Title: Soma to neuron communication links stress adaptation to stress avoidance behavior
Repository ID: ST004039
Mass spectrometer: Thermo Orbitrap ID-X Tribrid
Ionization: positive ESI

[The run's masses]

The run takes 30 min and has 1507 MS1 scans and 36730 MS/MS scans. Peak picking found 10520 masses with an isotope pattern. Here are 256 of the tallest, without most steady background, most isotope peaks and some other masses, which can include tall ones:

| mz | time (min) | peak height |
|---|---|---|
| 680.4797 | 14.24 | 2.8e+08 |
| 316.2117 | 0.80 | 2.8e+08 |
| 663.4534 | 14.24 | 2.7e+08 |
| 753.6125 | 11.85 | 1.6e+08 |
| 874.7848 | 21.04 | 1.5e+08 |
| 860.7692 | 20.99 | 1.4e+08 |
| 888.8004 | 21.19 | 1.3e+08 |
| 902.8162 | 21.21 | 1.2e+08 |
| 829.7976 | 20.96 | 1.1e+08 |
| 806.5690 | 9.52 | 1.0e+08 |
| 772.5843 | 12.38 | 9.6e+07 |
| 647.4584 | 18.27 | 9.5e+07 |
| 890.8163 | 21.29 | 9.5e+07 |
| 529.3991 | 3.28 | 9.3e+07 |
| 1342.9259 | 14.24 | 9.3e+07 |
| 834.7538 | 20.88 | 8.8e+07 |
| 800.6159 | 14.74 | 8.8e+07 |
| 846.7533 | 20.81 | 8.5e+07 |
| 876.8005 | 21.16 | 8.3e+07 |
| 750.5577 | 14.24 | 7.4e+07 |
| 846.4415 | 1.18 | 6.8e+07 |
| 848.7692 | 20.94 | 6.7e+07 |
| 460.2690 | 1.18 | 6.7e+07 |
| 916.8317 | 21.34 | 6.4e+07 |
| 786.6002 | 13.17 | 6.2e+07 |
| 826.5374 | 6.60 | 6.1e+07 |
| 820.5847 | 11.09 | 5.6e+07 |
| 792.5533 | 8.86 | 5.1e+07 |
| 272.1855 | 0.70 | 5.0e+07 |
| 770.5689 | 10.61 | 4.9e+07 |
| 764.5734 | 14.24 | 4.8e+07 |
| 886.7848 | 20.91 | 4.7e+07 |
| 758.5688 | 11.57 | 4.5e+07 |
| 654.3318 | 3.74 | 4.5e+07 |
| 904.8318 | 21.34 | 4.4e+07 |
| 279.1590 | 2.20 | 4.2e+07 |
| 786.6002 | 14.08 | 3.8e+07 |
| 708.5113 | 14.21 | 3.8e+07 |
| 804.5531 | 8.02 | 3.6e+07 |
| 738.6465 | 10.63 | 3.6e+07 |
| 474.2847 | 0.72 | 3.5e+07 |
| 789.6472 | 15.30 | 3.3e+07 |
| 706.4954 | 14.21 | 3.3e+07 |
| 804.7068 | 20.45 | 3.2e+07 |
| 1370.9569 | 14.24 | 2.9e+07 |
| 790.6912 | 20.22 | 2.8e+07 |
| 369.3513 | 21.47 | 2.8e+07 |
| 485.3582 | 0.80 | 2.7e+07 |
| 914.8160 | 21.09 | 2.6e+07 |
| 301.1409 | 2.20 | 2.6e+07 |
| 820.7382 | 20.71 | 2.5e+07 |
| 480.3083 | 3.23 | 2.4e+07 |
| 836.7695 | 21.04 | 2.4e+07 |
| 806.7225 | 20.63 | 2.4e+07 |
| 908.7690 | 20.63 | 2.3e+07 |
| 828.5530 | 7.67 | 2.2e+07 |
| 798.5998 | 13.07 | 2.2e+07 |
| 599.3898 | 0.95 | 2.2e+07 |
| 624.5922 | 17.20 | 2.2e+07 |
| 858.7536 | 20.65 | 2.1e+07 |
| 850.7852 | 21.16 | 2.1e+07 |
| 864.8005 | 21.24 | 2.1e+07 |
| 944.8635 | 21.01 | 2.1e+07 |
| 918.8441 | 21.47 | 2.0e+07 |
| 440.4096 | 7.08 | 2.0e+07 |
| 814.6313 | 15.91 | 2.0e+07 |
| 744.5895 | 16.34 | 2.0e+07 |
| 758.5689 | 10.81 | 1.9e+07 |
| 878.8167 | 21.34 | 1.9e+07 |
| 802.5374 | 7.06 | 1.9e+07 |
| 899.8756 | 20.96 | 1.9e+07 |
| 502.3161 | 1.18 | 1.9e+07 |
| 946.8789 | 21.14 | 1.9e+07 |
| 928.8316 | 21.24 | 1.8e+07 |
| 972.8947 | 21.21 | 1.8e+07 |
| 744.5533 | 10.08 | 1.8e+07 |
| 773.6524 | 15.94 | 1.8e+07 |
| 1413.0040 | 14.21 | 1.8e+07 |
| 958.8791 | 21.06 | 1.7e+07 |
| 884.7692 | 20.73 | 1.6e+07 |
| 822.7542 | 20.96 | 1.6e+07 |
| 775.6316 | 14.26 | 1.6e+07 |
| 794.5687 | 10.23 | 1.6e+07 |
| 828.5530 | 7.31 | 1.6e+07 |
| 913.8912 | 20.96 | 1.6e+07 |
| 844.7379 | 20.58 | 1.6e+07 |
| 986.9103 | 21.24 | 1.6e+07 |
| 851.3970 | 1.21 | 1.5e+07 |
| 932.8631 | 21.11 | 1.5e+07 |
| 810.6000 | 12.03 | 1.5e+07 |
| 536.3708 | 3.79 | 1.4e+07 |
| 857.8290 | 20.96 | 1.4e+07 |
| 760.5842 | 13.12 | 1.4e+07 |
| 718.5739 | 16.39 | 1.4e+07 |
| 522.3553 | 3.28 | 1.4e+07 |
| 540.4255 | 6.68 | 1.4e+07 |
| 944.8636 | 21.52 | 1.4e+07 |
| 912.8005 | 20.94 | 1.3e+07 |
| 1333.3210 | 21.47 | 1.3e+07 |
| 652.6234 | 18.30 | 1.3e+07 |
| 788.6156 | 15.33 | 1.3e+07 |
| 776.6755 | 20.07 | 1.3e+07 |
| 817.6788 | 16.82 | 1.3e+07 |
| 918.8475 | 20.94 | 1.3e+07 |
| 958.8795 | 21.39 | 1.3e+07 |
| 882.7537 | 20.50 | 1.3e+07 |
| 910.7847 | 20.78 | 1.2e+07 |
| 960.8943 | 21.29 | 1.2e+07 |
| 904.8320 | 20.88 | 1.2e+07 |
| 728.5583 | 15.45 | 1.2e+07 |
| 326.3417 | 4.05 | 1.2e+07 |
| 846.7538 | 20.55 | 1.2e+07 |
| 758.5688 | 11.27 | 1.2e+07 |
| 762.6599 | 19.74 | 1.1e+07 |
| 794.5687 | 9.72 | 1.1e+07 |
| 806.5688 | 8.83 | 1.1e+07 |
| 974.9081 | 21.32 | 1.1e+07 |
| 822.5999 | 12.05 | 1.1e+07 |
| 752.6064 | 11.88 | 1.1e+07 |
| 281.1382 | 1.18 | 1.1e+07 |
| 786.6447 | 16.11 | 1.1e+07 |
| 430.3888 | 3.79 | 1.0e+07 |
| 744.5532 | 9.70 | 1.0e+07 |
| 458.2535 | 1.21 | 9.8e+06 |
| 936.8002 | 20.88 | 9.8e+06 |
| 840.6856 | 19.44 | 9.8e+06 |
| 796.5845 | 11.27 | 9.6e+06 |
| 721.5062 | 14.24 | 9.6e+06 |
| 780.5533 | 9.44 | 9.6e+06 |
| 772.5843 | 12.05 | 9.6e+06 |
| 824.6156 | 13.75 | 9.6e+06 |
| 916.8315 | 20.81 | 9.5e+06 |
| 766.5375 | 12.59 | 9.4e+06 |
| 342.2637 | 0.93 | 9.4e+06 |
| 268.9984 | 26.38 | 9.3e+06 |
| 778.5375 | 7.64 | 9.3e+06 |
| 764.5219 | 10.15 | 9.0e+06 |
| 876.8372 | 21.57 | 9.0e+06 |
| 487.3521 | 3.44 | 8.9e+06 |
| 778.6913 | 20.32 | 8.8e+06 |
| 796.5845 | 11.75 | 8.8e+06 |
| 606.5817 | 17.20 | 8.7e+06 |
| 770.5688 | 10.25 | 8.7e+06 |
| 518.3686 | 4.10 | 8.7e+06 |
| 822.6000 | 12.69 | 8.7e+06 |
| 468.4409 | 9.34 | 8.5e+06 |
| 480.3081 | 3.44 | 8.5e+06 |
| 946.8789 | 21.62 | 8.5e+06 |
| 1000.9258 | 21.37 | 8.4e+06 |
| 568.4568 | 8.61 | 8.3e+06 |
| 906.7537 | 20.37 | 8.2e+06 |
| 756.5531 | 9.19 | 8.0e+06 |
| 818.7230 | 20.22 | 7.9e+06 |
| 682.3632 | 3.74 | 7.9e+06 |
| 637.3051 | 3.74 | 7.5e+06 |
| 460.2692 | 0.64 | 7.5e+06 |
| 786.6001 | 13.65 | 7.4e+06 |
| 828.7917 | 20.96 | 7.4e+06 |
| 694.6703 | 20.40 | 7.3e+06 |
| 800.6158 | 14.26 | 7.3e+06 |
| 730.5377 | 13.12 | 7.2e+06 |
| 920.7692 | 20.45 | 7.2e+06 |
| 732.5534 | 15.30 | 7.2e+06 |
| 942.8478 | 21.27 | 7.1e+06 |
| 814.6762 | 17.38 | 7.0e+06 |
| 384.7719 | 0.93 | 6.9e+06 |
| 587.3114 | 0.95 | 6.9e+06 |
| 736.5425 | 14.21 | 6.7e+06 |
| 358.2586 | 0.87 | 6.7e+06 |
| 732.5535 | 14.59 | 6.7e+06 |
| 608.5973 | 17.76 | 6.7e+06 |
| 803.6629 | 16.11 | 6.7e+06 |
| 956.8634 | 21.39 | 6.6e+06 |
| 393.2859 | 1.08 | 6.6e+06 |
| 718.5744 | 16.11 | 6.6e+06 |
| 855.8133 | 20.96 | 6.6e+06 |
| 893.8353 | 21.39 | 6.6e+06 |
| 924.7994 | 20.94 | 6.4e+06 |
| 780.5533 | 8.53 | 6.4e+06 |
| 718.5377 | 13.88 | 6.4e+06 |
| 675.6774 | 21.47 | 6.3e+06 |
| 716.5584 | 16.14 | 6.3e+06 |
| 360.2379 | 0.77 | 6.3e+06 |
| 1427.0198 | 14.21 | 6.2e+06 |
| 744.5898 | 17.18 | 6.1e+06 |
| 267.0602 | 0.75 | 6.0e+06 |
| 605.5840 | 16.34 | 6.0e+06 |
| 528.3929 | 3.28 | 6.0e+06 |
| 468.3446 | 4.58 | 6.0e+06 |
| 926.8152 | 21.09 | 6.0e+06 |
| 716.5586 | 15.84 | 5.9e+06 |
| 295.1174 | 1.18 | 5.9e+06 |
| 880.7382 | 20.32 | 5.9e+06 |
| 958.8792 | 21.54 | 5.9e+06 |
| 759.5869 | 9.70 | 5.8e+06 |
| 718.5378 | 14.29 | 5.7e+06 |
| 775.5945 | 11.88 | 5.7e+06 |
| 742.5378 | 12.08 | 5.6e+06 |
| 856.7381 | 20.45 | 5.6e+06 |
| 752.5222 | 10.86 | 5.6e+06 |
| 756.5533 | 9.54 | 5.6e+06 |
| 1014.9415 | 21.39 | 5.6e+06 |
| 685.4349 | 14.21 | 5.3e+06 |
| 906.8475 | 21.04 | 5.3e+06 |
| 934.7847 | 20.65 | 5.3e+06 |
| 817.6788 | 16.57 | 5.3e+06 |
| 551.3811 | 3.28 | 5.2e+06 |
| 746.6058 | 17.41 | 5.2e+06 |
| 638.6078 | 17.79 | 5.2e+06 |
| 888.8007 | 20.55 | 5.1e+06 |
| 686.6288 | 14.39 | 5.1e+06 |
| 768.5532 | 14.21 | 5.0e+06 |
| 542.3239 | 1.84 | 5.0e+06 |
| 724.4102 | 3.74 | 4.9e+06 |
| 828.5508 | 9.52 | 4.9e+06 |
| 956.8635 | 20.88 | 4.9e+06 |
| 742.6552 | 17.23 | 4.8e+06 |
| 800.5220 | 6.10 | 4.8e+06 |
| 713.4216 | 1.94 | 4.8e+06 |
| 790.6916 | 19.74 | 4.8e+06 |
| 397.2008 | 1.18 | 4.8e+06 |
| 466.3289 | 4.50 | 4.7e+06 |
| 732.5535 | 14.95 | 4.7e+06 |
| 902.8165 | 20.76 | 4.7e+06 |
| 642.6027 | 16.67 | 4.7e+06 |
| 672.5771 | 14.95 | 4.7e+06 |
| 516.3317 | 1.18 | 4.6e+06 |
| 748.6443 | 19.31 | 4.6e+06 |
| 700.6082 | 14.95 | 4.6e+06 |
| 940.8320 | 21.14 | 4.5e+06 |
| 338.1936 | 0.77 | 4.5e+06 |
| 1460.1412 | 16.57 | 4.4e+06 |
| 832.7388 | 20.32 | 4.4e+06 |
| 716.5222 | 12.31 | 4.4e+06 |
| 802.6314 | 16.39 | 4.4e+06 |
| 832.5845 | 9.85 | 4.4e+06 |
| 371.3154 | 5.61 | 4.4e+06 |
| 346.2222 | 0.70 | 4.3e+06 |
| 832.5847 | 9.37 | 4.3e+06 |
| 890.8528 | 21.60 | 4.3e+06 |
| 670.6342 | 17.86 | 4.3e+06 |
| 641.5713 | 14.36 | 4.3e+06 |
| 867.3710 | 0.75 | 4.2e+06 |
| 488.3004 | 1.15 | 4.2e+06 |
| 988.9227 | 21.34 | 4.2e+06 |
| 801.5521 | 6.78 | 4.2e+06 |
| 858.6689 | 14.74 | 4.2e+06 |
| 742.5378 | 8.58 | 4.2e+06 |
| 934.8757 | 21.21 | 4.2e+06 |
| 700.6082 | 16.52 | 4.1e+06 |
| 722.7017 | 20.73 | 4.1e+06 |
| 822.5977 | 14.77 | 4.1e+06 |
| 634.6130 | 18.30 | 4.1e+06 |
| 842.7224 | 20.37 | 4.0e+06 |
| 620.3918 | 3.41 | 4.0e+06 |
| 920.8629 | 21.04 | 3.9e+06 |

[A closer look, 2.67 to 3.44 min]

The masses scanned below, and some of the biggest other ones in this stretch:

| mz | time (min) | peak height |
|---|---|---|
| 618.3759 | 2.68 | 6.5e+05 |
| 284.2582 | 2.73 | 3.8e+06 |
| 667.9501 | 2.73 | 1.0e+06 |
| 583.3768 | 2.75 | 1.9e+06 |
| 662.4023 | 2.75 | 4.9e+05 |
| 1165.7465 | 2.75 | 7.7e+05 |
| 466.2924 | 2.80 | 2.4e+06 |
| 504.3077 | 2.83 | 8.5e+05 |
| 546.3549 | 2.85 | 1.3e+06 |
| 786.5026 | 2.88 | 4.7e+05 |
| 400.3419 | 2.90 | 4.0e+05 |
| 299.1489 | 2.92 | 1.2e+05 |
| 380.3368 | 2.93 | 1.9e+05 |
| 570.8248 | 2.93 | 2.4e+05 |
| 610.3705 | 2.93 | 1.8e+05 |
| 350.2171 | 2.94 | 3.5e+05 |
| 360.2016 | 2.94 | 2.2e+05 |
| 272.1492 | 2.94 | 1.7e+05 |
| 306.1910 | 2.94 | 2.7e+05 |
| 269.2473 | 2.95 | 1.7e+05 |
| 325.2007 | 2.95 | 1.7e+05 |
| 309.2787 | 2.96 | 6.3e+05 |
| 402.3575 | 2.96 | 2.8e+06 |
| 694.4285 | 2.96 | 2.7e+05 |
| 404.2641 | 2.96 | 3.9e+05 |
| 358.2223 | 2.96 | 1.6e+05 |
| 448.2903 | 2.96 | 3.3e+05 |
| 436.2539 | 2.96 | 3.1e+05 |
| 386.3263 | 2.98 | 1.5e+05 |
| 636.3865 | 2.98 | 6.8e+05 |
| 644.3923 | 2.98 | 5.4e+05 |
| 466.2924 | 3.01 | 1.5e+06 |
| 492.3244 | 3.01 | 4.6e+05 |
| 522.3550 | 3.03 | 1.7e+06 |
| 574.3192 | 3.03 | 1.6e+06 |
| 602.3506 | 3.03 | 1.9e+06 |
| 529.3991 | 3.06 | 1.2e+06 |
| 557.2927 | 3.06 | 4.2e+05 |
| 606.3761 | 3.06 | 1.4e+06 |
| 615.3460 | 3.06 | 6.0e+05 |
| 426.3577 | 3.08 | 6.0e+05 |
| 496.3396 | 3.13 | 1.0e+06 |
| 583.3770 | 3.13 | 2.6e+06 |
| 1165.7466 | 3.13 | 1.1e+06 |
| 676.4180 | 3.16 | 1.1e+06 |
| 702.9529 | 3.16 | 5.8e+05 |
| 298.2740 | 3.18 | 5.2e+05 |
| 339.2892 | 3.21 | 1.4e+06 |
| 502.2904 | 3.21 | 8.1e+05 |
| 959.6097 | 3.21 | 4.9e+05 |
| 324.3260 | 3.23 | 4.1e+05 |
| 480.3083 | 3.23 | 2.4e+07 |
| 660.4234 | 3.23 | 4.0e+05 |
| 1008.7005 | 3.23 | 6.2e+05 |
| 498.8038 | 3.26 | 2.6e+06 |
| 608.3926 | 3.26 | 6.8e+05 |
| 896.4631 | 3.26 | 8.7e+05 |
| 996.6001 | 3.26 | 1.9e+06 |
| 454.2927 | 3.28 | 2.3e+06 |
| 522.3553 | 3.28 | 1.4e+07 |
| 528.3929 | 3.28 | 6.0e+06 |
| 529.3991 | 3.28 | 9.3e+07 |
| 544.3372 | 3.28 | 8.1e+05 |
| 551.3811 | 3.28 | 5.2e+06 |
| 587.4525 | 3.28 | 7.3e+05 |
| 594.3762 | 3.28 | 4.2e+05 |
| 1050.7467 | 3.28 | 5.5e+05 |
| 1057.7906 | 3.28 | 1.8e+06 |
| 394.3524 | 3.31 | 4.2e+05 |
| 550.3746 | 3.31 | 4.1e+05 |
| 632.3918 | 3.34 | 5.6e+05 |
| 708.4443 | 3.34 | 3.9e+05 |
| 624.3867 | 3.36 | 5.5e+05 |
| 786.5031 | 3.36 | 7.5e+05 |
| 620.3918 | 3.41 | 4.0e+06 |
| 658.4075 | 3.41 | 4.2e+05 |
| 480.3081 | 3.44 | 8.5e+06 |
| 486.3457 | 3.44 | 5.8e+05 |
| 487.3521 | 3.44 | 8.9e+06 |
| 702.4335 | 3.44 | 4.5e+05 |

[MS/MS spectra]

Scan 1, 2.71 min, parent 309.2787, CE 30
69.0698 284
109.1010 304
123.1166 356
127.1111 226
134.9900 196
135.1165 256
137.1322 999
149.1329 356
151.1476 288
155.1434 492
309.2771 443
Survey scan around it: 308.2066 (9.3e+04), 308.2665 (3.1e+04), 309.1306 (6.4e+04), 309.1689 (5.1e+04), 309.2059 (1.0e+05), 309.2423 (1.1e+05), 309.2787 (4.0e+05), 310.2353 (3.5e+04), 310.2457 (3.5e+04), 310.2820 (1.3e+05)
The ion is C20H37O2+. Estimated probability 1.00.
Annotated peaks: 69.0698: C5H9+; 109.1010: C8H13+; 123.1166: C9H15+; 127.1111: C8H15O+; 135.1165: C10H15+; 137.1322: C10H17+; 149.1329: C11H17+; 151.1476: C11H19+; 155.1434: C10H19O+; 309.2771: C20H37O2+ precursor

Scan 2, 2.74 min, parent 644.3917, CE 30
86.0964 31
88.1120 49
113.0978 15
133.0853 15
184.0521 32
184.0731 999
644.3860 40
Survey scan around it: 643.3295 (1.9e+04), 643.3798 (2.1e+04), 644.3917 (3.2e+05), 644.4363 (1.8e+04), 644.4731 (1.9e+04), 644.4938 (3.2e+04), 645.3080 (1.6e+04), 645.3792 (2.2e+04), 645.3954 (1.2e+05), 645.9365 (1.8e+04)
Ion formula probably C33H59NO9P+. This ion alone may not settle the call. Estimated probability 0.80.
Annotated peaks: 88.1120: C5H14N+; 184.0731: C5H15NO4P+; 644.3860: C33H59NO9P+ precursor

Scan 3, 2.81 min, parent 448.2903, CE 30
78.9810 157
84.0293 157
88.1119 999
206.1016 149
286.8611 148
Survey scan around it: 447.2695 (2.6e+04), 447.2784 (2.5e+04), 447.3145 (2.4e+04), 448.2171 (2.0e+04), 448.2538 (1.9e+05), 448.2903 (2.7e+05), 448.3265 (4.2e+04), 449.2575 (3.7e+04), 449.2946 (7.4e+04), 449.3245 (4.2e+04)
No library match. Candidate ion formulas, none certain: C22H42NO8+, score 0.50. Low-mass fragments fit 88.1119 C5H14N+. The spectrum may be mixed.

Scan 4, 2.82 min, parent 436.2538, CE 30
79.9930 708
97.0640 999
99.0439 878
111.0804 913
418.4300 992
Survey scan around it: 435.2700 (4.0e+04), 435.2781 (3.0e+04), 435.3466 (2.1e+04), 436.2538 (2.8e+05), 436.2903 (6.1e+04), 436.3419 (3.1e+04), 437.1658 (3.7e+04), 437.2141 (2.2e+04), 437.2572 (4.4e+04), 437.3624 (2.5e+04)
Ion formula probably C20H38NO9+. This spectrum alone may not be enough to confirm it. Estimated probability 0.63.
Annotated peaks: 97.0640: C6H9O+; 99.0439: C5H7O2+; 111.0804: C7H11O+

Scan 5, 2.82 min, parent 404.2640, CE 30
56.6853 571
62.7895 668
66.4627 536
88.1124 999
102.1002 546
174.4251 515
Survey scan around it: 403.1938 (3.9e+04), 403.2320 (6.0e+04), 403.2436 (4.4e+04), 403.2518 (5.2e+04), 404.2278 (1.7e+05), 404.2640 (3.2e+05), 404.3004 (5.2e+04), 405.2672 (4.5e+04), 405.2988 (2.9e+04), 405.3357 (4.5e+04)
Ion formula probably C20H38NO7+. A better scan would help confirm this. Some main peaks are unassigned, so the spectrum may be mixed.

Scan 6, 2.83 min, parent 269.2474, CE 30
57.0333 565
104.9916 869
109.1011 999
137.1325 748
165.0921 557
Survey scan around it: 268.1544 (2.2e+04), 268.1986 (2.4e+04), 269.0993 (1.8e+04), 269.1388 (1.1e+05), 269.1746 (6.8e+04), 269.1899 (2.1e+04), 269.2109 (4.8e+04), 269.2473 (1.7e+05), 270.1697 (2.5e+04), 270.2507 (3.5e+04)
Ion formula probably C17H33O2+. Estimated probability 0.69. The spectrum may be mixed.
Annotated peaks: 57.0333: C3H5O+; 109.1011: C8H13+; 137.1325: C10H17+

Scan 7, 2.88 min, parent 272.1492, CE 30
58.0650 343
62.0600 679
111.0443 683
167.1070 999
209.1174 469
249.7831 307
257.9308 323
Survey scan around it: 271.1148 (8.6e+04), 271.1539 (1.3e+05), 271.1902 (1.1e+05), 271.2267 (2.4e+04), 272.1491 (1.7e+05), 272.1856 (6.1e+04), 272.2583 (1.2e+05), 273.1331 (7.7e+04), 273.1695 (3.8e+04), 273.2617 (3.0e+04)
Ion formula probably C13H22NO5+. A better scan would help confirm this. Estimated probability 0.81. The spectrum may be mixed.
Annotated peaks: 111.0443: C6H7O2+; 167.1070: C10H15O2+; 209.1174: C12H17O3+ loss of CH5NO2

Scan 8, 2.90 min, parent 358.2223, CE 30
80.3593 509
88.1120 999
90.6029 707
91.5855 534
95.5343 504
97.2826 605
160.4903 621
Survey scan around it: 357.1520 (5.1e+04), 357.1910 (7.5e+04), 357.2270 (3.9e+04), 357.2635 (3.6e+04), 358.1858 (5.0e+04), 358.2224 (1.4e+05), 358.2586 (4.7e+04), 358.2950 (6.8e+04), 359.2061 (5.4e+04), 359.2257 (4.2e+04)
Ion formula probably C18H32NO6+. This ion alone may not settle the call. Some main peaks are unassigned, so the spectrum may be mixed. The spectrum may be mixed.

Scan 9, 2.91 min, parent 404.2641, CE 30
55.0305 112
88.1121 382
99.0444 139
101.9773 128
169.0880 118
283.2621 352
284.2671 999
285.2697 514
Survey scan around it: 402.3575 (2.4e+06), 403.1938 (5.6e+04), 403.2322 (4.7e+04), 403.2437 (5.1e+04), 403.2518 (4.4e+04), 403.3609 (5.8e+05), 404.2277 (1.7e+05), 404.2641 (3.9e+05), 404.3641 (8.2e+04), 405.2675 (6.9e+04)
Ion formula probably C20H38NO7+. A better scan would help confirm this. Some main peaks are unassigned, so the spectrum may be mixed.

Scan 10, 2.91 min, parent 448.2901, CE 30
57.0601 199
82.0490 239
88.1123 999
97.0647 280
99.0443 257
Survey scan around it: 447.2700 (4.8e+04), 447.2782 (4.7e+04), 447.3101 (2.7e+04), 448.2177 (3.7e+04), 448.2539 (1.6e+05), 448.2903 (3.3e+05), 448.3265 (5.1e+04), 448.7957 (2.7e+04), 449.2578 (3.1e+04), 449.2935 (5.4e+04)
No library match. Candidate ion formulas, none certain: C22H42NO8+, score 0.83. If C22H42NO8+: assigned product ions: 99.0443 C5H7O2+, 97.0647 C6H9O+.

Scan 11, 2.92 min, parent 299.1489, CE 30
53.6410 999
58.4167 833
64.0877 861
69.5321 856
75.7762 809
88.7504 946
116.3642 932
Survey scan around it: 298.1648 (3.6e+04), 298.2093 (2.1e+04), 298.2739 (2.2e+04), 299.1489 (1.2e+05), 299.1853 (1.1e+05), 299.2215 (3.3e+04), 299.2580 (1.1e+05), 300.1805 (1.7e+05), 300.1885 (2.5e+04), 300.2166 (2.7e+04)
Ion formula probably C15H23O6+. This ion alone may not settle the call. Some main peaks are unassigned, so the spectrum may be mixed. The spectrum may be mixed.

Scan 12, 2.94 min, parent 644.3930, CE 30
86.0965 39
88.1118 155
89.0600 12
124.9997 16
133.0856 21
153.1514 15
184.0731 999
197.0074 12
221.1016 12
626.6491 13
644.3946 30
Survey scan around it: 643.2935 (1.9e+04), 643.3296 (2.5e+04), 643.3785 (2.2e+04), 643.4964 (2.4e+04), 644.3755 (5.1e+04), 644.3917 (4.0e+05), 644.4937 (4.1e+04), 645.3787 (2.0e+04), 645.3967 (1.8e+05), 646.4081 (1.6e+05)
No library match. Candidate ion formulas, none certain: C33H59NO9P+, score 0.27. Low-mass fragments fit 88.1118 C5H14N+.

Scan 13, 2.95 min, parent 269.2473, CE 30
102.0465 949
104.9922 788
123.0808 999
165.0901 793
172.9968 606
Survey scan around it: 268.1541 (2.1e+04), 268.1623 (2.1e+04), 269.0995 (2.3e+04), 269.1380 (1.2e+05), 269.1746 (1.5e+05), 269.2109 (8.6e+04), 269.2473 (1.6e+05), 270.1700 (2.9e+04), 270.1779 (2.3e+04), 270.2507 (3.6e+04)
The ion is C17H33O2+. A better scan would help confirm this. Some main peaks are unassigned, so the spectrum may be mixed. The spectrum may be mixed.

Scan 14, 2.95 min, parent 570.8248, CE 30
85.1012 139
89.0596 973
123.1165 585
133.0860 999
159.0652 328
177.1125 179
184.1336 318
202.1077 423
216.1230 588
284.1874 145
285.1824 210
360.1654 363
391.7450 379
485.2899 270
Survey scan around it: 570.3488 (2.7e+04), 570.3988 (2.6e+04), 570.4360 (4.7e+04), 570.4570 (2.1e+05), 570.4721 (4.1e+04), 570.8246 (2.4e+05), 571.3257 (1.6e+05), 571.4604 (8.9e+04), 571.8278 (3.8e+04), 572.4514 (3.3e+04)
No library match. No confident formula. Low-mass fragments fit 159.0652 C7H11O4+, 133.0860 C6H13O3+, 123.1165 C9H15+, 89.0596 C4H9O2+, 85.1012 C6H13+. Commonly read as 133.0860 (polyethylene glycol unit), 89.0596 (polyethylene glycol unit), though other structures fit. The spectrum may be mixed.

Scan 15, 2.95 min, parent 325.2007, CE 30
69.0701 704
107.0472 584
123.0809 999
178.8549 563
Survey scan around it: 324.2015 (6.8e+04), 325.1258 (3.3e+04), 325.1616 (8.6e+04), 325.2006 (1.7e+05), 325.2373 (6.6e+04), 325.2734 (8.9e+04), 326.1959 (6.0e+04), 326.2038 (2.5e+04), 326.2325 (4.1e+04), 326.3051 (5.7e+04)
The ion is C18H29O5+. A better scan would help confirm this. Estimated probability 0.96. The spectrum may be mixed.
Annotated peaks: 69.0701: C5H9+; 123.0809: C8H11O+
Candidates for C18H28O5 [M+H]+, with the chance of each: C=C(C)OC1OC2OC3(C)CCC4C(C)CCC(C1C)C24OO3: 0.04; CC(=O)CC1OC2OC3(C)CCC4C(C)CCC(C1C)C24OO3: 0.03; C=CCCCC1COCC1OC(=O)CC(C(=O)O)C1CCCC1: 0.03; not listed: 0.90

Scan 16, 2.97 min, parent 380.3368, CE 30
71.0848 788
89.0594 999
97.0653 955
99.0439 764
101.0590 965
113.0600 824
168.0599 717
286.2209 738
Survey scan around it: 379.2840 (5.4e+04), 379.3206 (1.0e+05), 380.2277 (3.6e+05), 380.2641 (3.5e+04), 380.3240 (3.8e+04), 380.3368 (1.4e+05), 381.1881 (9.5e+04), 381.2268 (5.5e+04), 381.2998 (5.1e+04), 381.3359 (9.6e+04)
Tentatively 3,6,9,12-Tetraoxatetracosan-1-ol, CCCCCCCCCCCCOCCOCCOCCOCCO or a related isomer (C20H42O5, [M+NH4]+). Estimated probability 0.51. The spectrum may be mixed.
Annotated peaks: 71.0848: C5H11+; 97.0653: C6H9O+; 99.0439: C5H7O2+; 101.0590: C5H9O2+; 113.0600: C6H9O2+

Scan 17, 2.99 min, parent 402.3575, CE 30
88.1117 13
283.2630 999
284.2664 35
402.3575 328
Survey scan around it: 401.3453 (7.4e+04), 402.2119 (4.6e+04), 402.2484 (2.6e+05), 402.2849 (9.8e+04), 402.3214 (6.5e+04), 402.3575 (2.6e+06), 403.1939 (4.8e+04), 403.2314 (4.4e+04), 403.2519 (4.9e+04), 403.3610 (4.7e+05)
The ion is C23H48NO4+. Estimated probability 0.91.
Annotated peaks: 283.2630: C18H35O2+; 402.3575: C23H48NO4+ precursor

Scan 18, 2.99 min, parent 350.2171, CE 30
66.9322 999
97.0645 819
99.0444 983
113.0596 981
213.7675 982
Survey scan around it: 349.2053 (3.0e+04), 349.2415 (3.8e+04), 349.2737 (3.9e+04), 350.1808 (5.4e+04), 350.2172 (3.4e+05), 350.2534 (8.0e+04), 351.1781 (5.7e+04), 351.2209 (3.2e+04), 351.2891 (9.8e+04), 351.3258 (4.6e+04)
Ion formula probably C16H32NO7+. A better scan would help confirm this. Estimated probability 0.89.
Annotated peaks: 97.0645: C6H9O+; 99.0444: C5H7O2+; 113.0596: C6H9O2+

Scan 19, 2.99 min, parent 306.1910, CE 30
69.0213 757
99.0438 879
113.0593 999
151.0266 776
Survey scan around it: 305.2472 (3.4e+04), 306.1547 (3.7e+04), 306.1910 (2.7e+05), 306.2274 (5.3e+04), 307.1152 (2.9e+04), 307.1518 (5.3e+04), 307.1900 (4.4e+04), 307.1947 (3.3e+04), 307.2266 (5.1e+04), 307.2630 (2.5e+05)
Ion formula probably C14H28NO6+. Estimated probability 0.72.
Annotated peaks: 99.0438: C5H7O2+; 113.0593: C6H9O2+

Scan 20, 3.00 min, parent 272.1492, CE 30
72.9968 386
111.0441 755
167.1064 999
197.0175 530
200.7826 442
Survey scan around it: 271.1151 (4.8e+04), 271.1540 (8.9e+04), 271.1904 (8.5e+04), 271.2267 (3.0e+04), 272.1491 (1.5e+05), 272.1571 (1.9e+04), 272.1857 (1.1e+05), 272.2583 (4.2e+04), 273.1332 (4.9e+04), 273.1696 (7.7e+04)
Ion formula probably C13H22NO5+. Estimated probability 0.64. The spectrum may be mixed.
Annotated peaks: 111.0441: C6H7O2+; 167.1064: C10H15O2+

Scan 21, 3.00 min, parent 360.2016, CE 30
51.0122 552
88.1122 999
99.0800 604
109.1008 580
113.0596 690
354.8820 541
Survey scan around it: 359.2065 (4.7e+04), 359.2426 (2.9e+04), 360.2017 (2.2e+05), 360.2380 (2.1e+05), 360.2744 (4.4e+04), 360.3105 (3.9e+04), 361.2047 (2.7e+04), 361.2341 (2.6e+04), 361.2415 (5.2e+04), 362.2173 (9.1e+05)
The ion is C17H30NO7+. This ion alone may not settle the call. Estimated probability 0.91.
Annotated peaks: 88.1122: C5H14N+; 99.0800: C6H11O+; 109.1008: C8H13+; 113.0596: C6H9O2+

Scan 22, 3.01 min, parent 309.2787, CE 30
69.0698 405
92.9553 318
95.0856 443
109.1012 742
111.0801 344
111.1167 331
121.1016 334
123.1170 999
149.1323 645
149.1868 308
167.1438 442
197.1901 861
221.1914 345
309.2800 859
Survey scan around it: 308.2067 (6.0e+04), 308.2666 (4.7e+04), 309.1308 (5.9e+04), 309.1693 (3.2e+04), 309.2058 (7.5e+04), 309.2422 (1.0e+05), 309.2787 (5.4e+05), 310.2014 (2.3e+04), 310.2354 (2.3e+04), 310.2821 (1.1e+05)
Ion formula probably C20H37O2+. Estimated probability 0.86.
Annotated peaks: 69.0698: C5H9+; 95.0856: C7H11+; 109.1012: C8H13+; 111.0801: C7H11O+; 111.1167: C8H15+; 121.1016: C9H13+; 123.1170: C9H15+; 149.1323: C11H17+; 197.1901: C13H25O+; 309.2800: C20H37O2+ precursor
Candidates for C20H36O2 [M+H]+, with the chance of each: CC1CCC2C(C)(C)CCCC2(C)C1CCC(C)(O)C1CO1: 0.17; peregrinol, CC(=CCO)CCC1(O)C(C)CCC2C(C)(C)CCCC21C: 0.09; not listed: 0.74

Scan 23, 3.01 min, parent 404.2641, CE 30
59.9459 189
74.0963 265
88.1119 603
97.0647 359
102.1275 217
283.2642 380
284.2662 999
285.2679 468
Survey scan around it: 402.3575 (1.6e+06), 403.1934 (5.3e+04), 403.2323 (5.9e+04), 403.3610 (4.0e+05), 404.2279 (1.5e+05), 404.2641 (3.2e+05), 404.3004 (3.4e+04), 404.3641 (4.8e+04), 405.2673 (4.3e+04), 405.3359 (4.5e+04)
Ion formula probably C20H38NO7+. A better scan would help confirm this.

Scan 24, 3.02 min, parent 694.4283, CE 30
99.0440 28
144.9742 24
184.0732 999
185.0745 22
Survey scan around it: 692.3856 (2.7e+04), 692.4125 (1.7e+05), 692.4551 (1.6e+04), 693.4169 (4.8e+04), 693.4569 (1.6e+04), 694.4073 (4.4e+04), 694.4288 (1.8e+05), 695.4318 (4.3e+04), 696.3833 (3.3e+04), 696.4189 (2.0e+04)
Ion formula probably C34H65NO11P+. This ion alone may not settle the call. Estimated probability 0.56.
Annotated peaks: 184.0732: C5H15NO4P+

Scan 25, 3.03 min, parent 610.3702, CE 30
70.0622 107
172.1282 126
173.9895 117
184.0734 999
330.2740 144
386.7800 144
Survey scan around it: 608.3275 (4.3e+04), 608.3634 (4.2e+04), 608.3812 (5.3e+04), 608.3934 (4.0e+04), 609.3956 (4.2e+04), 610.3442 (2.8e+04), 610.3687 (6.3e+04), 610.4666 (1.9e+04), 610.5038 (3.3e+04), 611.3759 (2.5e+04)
Tentatively the lipid PC 21:1;O2 (C29H56NO10P, [M+H]+). A better scan would help confirm this. Estimated probability 0.67. The spectrum may be mixed.
Annotated peaks: 184.0734: C5H15NO4P+

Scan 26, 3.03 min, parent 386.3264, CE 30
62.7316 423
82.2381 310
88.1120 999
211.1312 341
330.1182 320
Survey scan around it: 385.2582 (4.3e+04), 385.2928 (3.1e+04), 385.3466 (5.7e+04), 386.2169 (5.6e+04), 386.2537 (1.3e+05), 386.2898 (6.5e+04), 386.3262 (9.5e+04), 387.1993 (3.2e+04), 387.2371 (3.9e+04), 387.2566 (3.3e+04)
Ion formula probably C22H44NO4+. The spectrum may be mixed.

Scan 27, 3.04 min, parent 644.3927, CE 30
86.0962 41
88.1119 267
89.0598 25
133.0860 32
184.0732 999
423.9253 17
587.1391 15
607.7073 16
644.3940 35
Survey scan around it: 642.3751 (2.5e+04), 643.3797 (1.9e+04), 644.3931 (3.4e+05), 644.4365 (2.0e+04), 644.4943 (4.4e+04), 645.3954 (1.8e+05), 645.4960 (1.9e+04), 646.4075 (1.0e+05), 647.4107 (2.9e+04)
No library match. Candidate ion formulas, none certain: C33H59NO9P+, score 0.34. Low-mass fragments fit 88.1119 C5H14N+.

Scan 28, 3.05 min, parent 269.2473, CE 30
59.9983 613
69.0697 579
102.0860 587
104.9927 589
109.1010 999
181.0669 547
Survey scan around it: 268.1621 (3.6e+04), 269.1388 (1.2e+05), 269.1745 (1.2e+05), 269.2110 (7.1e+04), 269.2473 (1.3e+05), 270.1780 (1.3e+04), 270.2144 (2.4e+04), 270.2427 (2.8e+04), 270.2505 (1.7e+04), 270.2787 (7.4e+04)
Ion formula probably C17H33O2+. The spectrum may be mixed.

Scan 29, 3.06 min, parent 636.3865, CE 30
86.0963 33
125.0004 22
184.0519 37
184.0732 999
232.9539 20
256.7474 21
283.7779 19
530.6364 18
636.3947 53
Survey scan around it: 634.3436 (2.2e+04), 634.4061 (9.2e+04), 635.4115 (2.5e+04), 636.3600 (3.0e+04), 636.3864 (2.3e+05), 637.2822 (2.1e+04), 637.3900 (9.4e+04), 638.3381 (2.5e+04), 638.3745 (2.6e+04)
Ion formula probably C31H59NO10P+.
Annotated peaks: 184.0732: C5H15NO4P+

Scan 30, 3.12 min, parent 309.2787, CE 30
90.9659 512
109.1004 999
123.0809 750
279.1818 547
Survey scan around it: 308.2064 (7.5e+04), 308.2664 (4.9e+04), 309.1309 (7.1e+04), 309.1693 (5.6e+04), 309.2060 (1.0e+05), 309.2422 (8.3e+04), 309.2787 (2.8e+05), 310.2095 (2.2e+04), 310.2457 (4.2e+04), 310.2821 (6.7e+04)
The ion is C20H37O2+. Estimated probability 0.94.
Annotated peaks: 109.1004: C8H13+; 123.0809: C8H11O+

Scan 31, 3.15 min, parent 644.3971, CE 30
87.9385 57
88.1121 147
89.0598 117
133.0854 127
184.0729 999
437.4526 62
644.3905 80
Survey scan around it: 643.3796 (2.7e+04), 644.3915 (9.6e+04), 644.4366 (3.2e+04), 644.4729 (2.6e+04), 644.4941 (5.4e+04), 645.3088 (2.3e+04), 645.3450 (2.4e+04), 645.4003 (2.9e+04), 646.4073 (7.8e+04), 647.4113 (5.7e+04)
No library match. Candidate ion formulas, none certain: C31H59NNaO11+, score 0.26. Low-mass fragments fit 133.0854 C6H13O3+, 89.0598 C4H9O2+, 88.1121 C5H14N+. The spectrum may be mixed.

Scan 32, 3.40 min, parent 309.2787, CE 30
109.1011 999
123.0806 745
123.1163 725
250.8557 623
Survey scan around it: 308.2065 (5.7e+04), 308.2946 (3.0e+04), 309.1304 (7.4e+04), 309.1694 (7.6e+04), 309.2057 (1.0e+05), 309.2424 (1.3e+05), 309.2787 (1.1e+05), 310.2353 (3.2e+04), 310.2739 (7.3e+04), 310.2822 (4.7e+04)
The ion is C20H37O2+. Estimated probability 0.97.
Annotated peaks: 109.1011: C8H13+; 123.0806: C8H11O+; 123.1163: C9H15+

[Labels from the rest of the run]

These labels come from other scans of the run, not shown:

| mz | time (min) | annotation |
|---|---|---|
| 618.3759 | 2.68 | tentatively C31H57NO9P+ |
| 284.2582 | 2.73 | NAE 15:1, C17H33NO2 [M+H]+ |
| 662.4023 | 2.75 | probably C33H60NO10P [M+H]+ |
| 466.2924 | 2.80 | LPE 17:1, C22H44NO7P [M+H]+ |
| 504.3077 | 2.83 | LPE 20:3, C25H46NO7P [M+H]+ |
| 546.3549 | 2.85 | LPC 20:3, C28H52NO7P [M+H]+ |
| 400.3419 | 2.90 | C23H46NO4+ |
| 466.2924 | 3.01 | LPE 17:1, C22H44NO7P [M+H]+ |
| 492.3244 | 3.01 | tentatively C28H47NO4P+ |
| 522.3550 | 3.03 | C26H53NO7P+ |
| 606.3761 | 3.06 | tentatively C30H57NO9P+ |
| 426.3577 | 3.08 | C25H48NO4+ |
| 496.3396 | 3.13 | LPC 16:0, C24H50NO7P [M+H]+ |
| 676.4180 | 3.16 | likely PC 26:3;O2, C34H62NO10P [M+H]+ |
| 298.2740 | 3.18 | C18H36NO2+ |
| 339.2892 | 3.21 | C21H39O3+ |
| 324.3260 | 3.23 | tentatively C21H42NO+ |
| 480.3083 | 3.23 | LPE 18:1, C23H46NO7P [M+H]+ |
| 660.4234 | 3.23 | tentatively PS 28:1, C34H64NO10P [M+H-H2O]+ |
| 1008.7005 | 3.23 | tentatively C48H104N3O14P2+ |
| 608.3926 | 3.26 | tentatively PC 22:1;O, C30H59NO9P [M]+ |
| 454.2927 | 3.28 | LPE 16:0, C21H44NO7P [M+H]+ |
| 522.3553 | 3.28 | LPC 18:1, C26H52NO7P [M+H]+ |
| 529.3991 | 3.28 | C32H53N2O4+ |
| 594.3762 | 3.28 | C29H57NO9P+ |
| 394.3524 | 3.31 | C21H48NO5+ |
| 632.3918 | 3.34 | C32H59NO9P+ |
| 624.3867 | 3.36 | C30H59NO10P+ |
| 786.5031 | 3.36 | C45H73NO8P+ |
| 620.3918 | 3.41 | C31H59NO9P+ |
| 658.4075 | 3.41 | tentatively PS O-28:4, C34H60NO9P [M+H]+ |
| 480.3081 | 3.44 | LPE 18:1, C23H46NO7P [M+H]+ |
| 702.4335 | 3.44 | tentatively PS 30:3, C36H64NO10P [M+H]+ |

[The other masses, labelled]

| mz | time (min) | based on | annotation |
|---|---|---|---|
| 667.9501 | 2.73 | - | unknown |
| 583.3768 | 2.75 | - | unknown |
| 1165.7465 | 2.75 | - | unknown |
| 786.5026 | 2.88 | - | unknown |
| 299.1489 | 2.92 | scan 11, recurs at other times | tentatively C15H23O6+ (the spectrum may be mixed) (perhaps background, or a peak's tail) |
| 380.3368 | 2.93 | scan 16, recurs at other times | tentatively 3,6,9,12-Tetraoxatetracosan-1-ol or an isomer, C20H42O5 [M+NH4]+ (the spectrum may be mixed), usually a lab contaminant (perhaps background, or a peak's tail) |
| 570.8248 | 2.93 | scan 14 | unknown |
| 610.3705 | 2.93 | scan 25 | tentatively PC 21:1;O2, C29H56NO10P [M+H]+ (the spectrum may be mixed) |
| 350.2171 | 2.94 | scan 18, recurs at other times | tentatively C16H32NO7+ (perhaps background, or a peak's tail) |
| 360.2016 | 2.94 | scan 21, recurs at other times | probably C17H30NO7+ (perhaps background, or a peak's tail) |
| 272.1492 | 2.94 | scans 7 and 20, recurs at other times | tentatively C13H22NO5+ (the spectrum may be mixed) (perhaps background, or a peak's tail) |
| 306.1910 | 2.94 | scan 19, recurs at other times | tentatively C14H28NO6+ (perhaps background, or a peak's tail) |
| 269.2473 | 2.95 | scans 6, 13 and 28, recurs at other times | tentatively C17H33O2+ (the spectrum may be mixed) (perhaps background, or a peak's tail) |
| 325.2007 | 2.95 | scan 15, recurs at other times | probably C18H29O5+ (the spectrum may be mixed) (perhaps background, or a peak's tail) |
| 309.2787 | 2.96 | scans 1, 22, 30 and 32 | C20H37O2+ |
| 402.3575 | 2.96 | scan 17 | C23H48NO4+ |
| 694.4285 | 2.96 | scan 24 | tentatively C34H65NO11P+ |
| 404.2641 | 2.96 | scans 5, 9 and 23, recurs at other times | tentatively C20H38NO7+ (the spectrum may be mixed) (perhaps background, or a peak's tail) |
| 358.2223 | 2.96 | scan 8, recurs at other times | tentatively C18H32NO6+ (the spectrum may be mixed) (perhaps background, or a peak's tail) |
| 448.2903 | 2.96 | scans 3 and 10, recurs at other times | unknown (perhaps background, or a peak's tail) |
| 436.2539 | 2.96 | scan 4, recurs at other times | tentatively C20H38NO9+ (perhaps background, or a peak's tail) |
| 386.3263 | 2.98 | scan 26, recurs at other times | tentatively C22H44NO4+ (the spectrum may be mixed) (perhaps background, or a peak's tail) |
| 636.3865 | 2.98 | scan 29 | tentatively C31H59NO10P+ |
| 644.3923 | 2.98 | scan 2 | tentatively C33H59NO9P+ |
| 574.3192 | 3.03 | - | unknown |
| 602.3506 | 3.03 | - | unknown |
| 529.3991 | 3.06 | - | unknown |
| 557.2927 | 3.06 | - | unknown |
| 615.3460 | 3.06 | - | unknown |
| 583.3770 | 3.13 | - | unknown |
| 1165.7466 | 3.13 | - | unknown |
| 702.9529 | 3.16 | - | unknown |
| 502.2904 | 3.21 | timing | probably [M+Na]+ of the molecule that gives 480.3083 (LPE 18:1) |
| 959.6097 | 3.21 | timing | probably [2M+H]+ of the molecule that gives 480.3083 (LPE 18:1) |
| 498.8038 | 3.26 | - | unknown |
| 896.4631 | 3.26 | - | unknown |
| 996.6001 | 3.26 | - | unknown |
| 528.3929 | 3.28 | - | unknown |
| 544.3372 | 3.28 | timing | probably [M+Na]+ of the molecule that gives 522.3553 (LPC 18:1) |
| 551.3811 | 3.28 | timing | probably [M+Na]+ of the molecule that gives 529.3991 (C32H52N2O4) |
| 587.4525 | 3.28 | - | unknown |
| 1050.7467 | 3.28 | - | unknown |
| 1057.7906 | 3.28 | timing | probably [2M+H]+ of the molecule that gives 529.3991 (C32H52N2O4) |
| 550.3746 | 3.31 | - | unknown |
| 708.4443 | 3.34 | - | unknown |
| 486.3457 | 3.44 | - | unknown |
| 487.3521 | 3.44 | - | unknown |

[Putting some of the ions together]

- At 3.23 min, 3 masses probably come from one molecule, LPE 18:1 (C23H46NO7P): 480.3083 [M+H]+, 502.2904 [M+Na]+ and 959.6097 [2M+H]+.
- At 3.28 min, 2 masses probably come from one molecule, LPC 18:1 (C26H52NO7P): 522.3553 [M+H]+ and 544.3372 [M+Na]+.
- At 3.28 min, 3 masses probably come from one molecule, C32H52N2O4: 529.3991 [M+H]+, 551.3811 [M+Na]+ and 1057.7906 [2M+H]+.